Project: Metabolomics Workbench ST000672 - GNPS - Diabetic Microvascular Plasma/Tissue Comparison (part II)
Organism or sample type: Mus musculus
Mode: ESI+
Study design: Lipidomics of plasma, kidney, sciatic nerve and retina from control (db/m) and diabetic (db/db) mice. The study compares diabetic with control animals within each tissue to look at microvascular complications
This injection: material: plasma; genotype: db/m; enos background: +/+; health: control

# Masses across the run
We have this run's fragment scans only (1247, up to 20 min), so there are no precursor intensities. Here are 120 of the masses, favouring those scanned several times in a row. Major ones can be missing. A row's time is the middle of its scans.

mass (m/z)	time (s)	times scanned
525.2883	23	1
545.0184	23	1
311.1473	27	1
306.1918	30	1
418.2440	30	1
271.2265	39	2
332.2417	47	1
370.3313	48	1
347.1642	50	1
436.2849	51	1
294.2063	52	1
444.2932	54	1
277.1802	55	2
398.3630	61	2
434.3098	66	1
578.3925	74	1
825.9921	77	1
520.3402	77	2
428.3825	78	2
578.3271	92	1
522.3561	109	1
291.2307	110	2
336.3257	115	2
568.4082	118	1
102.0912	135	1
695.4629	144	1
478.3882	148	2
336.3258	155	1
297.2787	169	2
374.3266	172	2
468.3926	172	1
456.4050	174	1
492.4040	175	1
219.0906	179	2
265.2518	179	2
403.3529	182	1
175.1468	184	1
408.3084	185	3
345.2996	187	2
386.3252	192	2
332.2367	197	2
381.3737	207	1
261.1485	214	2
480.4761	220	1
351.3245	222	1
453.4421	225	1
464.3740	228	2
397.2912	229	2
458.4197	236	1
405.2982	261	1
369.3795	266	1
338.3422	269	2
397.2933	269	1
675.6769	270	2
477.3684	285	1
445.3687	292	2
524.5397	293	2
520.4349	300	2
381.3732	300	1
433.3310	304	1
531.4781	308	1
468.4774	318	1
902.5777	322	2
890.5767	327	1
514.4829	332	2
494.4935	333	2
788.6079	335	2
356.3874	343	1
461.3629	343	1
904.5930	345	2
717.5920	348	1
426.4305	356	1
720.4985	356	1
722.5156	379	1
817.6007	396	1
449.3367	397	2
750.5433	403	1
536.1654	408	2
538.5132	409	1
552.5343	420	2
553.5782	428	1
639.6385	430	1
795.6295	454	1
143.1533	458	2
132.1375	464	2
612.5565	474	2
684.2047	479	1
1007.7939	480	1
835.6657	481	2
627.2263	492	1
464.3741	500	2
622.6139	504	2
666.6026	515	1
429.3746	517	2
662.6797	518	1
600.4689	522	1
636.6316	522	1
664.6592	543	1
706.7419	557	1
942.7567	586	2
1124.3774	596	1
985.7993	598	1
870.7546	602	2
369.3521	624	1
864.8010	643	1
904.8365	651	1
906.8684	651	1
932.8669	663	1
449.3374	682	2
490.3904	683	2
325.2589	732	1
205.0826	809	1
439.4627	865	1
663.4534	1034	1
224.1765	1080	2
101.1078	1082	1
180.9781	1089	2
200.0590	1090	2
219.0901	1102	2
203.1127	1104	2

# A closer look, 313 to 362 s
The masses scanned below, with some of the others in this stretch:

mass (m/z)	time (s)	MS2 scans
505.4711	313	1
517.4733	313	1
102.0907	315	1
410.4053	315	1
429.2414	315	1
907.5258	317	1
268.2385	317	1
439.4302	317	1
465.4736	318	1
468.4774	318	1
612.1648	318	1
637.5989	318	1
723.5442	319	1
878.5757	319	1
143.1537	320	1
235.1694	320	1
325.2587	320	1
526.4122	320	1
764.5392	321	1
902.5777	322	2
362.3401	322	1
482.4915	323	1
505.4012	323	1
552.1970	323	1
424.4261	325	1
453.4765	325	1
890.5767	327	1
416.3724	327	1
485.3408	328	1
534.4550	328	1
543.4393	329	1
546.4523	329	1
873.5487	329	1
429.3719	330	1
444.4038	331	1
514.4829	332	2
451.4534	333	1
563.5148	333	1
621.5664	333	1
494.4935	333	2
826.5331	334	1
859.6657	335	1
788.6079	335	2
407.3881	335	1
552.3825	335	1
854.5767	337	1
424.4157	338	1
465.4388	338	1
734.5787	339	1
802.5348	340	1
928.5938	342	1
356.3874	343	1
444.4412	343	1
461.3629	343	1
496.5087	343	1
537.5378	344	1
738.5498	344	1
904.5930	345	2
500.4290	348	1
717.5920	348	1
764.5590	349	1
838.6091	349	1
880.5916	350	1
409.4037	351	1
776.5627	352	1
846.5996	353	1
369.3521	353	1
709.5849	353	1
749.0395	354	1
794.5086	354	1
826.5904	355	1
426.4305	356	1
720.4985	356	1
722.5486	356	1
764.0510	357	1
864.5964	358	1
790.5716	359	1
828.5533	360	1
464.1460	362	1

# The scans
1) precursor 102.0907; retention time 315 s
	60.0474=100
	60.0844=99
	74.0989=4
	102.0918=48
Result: Ion formula probably C5H12NO+.

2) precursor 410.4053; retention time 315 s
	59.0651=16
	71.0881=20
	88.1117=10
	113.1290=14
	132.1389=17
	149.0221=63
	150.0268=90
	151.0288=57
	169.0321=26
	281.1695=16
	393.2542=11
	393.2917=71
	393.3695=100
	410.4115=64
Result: By mass alone: 132.1389 C7H18NO+, 88.1117 C5H14N+.

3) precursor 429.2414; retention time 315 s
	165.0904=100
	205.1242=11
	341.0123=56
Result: Likely siloxane background ion. A better scan would help confirm this. Confidence 0.93.

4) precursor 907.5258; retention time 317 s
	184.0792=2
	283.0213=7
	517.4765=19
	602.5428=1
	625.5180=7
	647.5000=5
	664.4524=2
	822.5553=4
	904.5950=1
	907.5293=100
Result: C47H81NaO13P+; most likely C47H81O13P as [M+Na]+. No structure assigned. Confidence 0.87. Likely class: Glycerophospholipids. A better scan would help confirm this.

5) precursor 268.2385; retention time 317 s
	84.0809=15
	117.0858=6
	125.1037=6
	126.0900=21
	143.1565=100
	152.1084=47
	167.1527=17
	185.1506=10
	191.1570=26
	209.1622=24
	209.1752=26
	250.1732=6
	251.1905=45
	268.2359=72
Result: By mass alone: 152.1084 C9H14NO+, 84.0809 C5H10N+.

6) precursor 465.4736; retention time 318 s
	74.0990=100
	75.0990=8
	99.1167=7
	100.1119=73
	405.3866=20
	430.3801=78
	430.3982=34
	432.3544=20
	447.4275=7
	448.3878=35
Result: By mass alone: 100.1119 C6H14N+, 99.1167 C7H15+.

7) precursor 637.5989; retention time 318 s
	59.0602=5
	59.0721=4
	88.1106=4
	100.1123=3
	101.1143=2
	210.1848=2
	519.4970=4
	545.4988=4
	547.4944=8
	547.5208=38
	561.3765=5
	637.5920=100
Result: By mass alone: 100.1123 C6H14N+, 59.0602 C2H7N2+.

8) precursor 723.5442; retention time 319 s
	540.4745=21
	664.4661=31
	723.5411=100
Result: Tentatively the lipid SM 34:2;O2 (C39H77N2O6P, [M+Na]+). Confidence 0.55.
Peak formulas, by exact mass:
  664.4661 C36H68NNaO6P+ (loss of C3H9N)
  723.5411 C39H77N2NaO6P+ precursor

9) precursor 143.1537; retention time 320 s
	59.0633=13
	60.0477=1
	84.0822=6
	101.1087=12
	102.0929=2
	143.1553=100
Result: C8H19N2+; most likely C8H18N2 as [M+H]+. No structure assigned. Confidence 0.87.
Peak formulas, by exact mass:
  84.0822 C5H10N+ (loss of C3H9N)
  101.1087 C5H13N2+ (loss of C3H6)
  143.1553 C8H19N2+ precursor
Ranked candidates for C8H18N2 [M+H]+:
  N,N'-di(propan-2-yl)ethene-1,2-diamine, CC(C)NC=CNC(C)C (6%)
  N,N'-di(propan-2-yl)ethanimidamide, CC(=NC(C)C)NC(C)C (6%)
  none of these (88%)

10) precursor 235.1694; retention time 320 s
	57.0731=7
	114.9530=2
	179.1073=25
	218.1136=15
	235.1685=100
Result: Tentatively 3,5-Ditert-butyl-4-hydroxybenzaldehyde, CC(C)(C)c1cc(C=O)cc(C(C)(C)C)c1O or a related isomer (C15H22O2, [M+H]+). Confidence 0.56.
Peak formulas, by exact mass:
  179.1073 C11H15O2+ (loss of C4H8)
  235.1685 C15H23O2+ precursor
Ranked candidates for C15H22O2 [M+H]+:
  3,5-Ditert-butyl-4-hydroxybenzaldehyde, CC(C)(C)c1cc(C=O)cc(C(C)(C)C)c1O (50%)
  3,5-Di-tert-butylsalicylaldehyde, CC(C)(C)c1cc(C=O)c(O)c(C(C)(C)C)c1 (6%)
  none of these (44%)

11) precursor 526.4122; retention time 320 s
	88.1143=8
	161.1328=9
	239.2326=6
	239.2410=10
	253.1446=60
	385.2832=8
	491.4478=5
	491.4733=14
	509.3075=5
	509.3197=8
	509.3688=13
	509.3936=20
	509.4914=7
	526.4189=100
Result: By mass alone: 161.1328 C12H17+.

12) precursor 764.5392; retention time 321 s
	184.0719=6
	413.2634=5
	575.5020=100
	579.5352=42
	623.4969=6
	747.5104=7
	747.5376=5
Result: C40H79NO10P+; most likely C40H75O10P as [M+NH4]+. No structure assigned. Confidence 0.89. Likely class: Glycerophospholipids.
Peak formulas, by exact mass:
  575.5020 C37H67O4+
  579.5352 C37H71O4+ (loss of C3H8NO6P)

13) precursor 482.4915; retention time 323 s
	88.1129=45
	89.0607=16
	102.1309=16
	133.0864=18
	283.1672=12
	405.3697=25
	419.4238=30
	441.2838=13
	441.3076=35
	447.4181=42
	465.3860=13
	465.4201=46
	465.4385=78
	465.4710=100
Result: By mass alone: 89.0607 C4H9O2+, 88.1129 C5H14N+. Often a marker: 89.0607 (polyethylene glycol unit); isomers are possible.

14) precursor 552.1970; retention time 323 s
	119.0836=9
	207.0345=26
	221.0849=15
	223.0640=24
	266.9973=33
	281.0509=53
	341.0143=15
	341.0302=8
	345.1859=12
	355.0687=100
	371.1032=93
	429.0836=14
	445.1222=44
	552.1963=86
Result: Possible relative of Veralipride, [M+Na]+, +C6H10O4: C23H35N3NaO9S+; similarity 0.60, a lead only.

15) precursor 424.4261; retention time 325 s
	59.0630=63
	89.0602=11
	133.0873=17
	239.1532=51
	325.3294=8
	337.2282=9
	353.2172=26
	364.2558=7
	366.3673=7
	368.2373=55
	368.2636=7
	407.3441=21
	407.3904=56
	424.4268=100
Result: By mass alone: 89.0602 C4H9O2+. Often a marker: 89.0602 (polyethylene glycol unit); isomers are possible.

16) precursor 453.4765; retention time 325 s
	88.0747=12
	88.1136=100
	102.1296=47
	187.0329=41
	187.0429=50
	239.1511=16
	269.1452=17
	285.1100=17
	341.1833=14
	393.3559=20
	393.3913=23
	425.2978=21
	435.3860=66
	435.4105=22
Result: By mass alone: 88.1136 C5H14N+, 88.0747 C4H10NO+.

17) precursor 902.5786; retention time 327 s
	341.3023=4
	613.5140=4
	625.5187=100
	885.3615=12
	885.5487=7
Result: Fragments are those of a phosphatidylinositol. Mass fits PI 38:5, C47H81O13P, as [M+NH4]+. Sum composition; the individual chains are not resolved.
Peak formulas, by exact mass:
  885.5487 C47H82O13P+ (loss of NH3)

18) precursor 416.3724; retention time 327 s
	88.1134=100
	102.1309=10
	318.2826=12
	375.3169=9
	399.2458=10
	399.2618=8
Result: Candidate ion formulas, none certain: C24H50NO4+ 0.54. By mass alone: 88.1134 C5H14N+.

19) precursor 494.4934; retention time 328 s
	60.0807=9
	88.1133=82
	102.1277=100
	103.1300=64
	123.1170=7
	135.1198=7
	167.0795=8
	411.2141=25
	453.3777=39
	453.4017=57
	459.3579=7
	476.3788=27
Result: By mass alone: 123.1170 C9H15+, 102.1277 C6H16N+, 88.1133 C5H14N+, 60.0807 C3H10N+.

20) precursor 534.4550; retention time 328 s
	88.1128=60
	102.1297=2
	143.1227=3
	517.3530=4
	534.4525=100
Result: Candidate ion formulas, none certain: C33H60NO4+ 0.18. By mass alone: 88.1128 C5H14N+.

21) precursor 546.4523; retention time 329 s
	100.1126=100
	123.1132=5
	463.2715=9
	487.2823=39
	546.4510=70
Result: Ion formula probably C34H60NO4+. Confidence 0.73.
Peak formulas, by exact mass:
  100.1126 C6H14N+
  546.4510 C34H60NO4+ precursor

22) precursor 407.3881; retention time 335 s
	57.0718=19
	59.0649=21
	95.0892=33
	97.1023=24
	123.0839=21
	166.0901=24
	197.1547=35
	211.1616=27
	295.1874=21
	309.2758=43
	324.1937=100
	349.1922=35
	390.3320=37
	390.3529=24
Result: By mass alone: 97.1023 C7H13+.

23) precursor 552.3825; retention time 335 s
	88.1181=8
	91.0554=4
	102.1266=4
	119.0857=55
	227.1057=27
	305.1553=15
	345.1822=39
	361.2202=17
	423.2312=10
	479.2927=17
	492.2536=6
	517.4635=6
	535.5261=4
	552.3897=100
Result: By mass alone: 119.0857 C9H11+, 91.0554 C7H7+.

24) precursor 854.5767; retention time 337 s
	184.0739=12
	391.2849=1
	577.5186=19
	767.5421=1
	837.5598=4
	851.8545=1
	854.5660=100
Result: Ion formula probably C43H85NO13P+. Confidence 0.59.
Peak formulas, by exact mass:
  184.0739 C5H15NO4P+
  391.2849 C24H39O4+
  577.5186 C37H69O4+

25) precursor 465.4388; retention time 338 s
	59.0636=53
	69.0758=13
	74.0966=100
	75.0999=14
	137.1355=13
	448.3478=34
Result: Ion formula probably C29H57N2O2+. This ion alone may not settle the call.

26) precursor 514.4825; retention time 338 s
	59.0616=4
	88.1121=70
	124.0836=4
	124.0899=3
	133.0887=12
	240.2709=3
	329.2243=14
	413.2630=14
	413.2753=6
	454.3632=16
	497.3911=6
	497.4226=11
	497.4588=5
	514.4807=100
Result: Candidate ion formulas, none certain: C31H64NO4+ 0.56. If C31H64NO4+: fragment formulas: 497.4588 C31H61O4+, 240.2709 C16H34N+.

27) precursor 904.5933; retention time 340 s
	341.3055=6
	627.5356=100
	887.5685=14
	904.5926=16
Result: C47H87NO13P+; most likely C47H83O13P as [M+NH4]+. No structure assigned. Confidence 0.99. Likely class: Glycerophospholipids.
Peak formulas, by exact mass:
  341.3055 C21H41O3+
  627.5356 C41H71O4+
  887.5685 C47H84O13P+ (loss of NH3)
  904.5926 C47H87NO13P+ precursor

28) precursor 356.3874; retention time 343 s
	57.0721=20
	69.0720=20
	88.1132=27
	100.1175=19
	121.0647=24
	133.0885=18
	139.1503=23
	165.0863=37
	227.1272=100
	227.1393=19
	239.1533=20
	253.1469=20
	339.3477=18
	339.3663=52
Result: By mass alone: 88.1132 C5H14N+.

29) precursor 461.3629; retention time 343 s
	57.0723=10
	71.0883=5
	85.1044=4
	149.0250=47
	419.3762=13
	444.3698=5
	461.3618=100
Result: C29H49O4+; most likely C29H48O4 as [M+H]+. No structure assigned. Confidence 0.85. Likely class: Benzene and substituted derivatives.
Peak formulas, by exact mass:
  149.0250 C8H5O3+
  461.3618 C29H49O4+ precursor
Ranked candidates for C29H48O4 [M+H]+:
  1-O-decyl 2-O-undecyl benzene-1,2-dicarboxylate, CCCCCCCCCCCOC(=O)c1ccccc1C(=O)OCCCCCCCCCC (16%)
  2-henicosoxycarbonylbenzoic acid, CCCCCCCCCCCCCCCCCCCCCOC(=O)c1ccccc1C(=O)O (13%)
  1-O-octyl 2-O-tridecyl benzene-1,2-dicarboxylate, CCCCCCCCCCCCCOC(=O)c1ccccc1C(=O)OCCCCCCCC (13%)
  CC(C)CCCCCCCCOC(=O)c1ccccc1C(=O)OCCCCCCCC(C)C (6%)
  none of these (52%)

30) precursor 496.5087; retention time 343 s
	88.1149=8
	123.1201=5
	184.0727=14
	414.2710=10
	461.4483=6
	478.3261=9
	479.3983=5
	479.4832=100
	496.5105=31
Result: Ion formula probably C32H66NO2+. A better scan would help confirm this. Confidence 0.89.
Peak formulas, by exact mass:
  479.4832 C32H63O2+ (loss of NH3)
  496.5105 C32H66NO2+ precursor

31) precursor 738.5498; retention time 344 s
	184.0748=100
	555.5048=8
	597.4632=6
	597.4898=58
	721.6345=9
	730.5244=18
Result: Candidate ion formulas, none certain: C42H76NO9+ 0.20; C42H77NO7P+ 0.08.

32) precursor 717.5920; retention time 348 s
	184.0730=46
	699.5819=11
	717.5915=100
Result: Level 3: SM 35:1;O2 | C40H81N2O6P | [M+H]+. Only the total of carbons and double bonds is known.
Peak formulas, by exact mass:
  184.0730 C5H15NO4P+
  699.5819 C40H80N2O5P+ (loss of H2O)
  717.5915 C40H82N2O6P+ precursor

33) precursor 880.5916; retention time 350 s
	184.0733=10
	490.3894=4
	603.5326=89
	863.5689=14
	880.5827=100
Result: Fragments are those of a phosphatidylinositol. Mass fits PI 36:2, C45H83O13P, as [M+NH4]+.
Peak formulas, by exact mass:
  490.3894 C30H52NO4+
  863.5689 C45H84O13P+ (loss of NH3)

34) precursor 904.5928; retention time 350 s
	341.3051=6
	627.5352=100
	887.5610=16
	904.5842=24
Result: C47H87NO13P+; most likely C47H83O13P as [M+NH4]+. No structure assigned. Confidence 0.99.
Peak formulas, by exact mass:
  341.3051 C21H41O3+
  627.5352 C41H71O4+
  887.5610 C47H84O13P+ (loss of NH3)
  904.5842 C47H87NO13P+ precursor

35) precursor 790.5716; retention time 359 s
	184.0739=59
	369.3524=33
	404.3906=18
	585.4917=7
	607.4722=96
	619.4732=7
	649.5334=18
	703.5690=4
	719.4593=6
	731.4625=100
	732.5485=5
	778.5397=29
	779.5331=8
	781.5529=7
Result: [M+H]+ of PC O-38:7, C46H80NO7P (rule-based lipid annotation). Sum composition; the individual chains are not resolved.
Peak formulas, by exact mass:
  184.0739 C5H15NO4P+
  369.3524 C27H45+
  404.3906 C27H50NO+
  585.4917 C38H65O4+
  619.4732 C34H68O7P+ (loss of C12H13N)
  649.5334 C40H74O4P+ (loss of C6H7NO3)

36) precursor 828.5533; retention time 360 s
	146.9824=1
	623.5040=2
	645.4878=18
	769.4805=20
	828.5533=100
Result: C46H80NNaO8P+; most likely C46H80NO8P as [M+Na]+. No structure assigned. Confidence 0.92. Likely class: Glycerophospholipids.
Peak formulas, by exact mass:
  146.9824 C2H5NaO4P+
  769.4805 C43H71NaO8P+ (loss of C3H9N)
  828.5533 C46H80NNaO8P+ precursor

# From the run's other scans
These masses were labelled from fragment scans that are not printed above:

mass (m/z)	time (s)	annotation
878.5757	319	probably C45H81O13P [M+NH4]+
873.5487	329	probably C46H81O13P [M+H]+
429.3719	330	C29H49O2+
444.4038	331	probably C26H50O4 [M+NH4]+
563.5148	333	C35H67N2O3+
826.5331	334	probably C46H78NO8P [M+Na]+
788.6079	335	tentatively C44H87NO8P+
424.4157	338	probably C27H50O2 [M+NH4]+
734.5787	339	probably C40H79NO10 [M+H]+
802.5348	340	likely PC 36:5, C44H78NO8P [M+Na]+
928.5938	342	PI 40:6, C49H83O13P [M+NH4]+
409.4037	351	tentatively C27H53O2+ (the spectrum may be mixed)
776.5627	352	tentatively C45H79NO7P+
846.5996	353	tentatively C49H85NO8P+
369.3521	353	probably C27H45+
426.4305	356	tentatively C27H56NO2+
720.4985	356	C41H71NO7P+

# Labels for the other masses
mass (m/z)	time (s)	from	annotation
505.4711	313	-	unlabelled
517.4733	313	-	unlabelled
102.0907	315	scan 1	tentatively C5H12NO+
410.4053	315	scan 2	unlabelled
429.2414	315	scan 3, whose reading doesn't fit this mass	unlabelled
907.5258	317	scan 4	probably C47H81O13P [M+Na]+
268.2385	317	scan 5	unlabelled
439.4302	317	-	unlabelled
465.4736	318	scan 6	unlabelled
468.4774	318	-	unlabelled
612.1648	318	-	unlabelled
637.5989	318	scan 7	unlabelled
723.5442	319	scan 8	tentatively SM 34:2;O2, C39H77N2O6P [M+Na]+
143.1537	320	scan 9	probably C8H18N2 [M+H]+
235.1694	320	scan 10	tentatively 3,5-Ditert-butyl-4-hydroxybenzaldehyde or an isomer, C15H22O2 [M+H]+, usually a lab contaminant
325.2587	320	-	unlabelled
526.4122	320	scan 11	unlabelled
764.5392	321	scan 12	probably C40H75O10P [M+NH4]+
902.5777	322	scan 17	PI 38:5, C47H81O13P [M+NH4]+
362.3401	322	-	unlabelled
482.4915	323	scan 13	unlabelled
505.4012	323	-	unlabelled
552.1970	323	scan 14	unlabelled
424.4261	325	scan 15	unlabelled
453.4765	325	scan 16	unlabelled
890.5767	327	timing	probably [M+NH4]+ of the molecule that gives 873.5487 (C46H81O13P)
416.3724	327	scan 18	unlabelled
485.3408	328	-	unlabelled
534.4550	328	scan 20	unlabelled
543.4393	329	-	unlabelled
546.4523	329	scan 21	tentatively C34H60NO4+
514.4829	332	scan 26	unlabelled
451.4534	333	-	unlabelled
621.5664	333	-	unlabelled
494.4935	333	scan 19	unlabelled
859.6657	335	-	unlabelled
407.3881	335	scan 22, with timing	probably [M+H]+ of the molecule that gives 424.4157 (C27H50O2)
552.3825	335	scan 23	unlabelled
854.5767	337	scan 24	tentatively C43H85NO13P+
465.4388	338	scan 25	tentatively C29H57N2O2+
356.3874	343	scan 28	unlabelled
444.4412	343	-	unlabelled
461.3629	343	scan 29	probably C29H48O4 [M+H]+
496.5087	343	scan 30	tentatively C32H66NO2+
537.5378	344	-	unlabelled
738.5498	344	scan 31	unlabelled
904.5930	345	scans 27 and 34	probably C47H83O13P [M+NH4]+
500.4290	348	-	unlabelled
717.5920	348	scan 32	SM 35:1;O2, C40H81N2O6P [M+H]+
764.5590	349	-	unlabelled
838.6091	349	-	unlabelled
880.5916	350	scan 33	PI 36:2, C45H83O13P [M+NH4]+
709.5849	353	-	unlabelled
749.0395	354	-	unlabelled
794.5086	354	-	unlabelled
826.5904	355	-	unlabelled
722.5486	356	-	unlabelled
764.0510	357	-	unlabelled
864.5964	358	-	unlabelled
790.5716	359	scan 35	PC O-38:7, C46H80NO7P [M+H]+
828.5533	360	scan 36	probably C46H80NO8P [M+Na]+
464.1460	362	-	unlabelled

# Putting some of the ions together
- At 329 s, 2 masses probably come from one molecule, C46H81O13P: 873.5487 [M+H]+ and 890.5767 [M+NH4]+.
- At 338 s, 2 masses probably come from one molecule, C27H50O2: 424.4157 [M+NH4]+ and 407.3881 [M+H]+.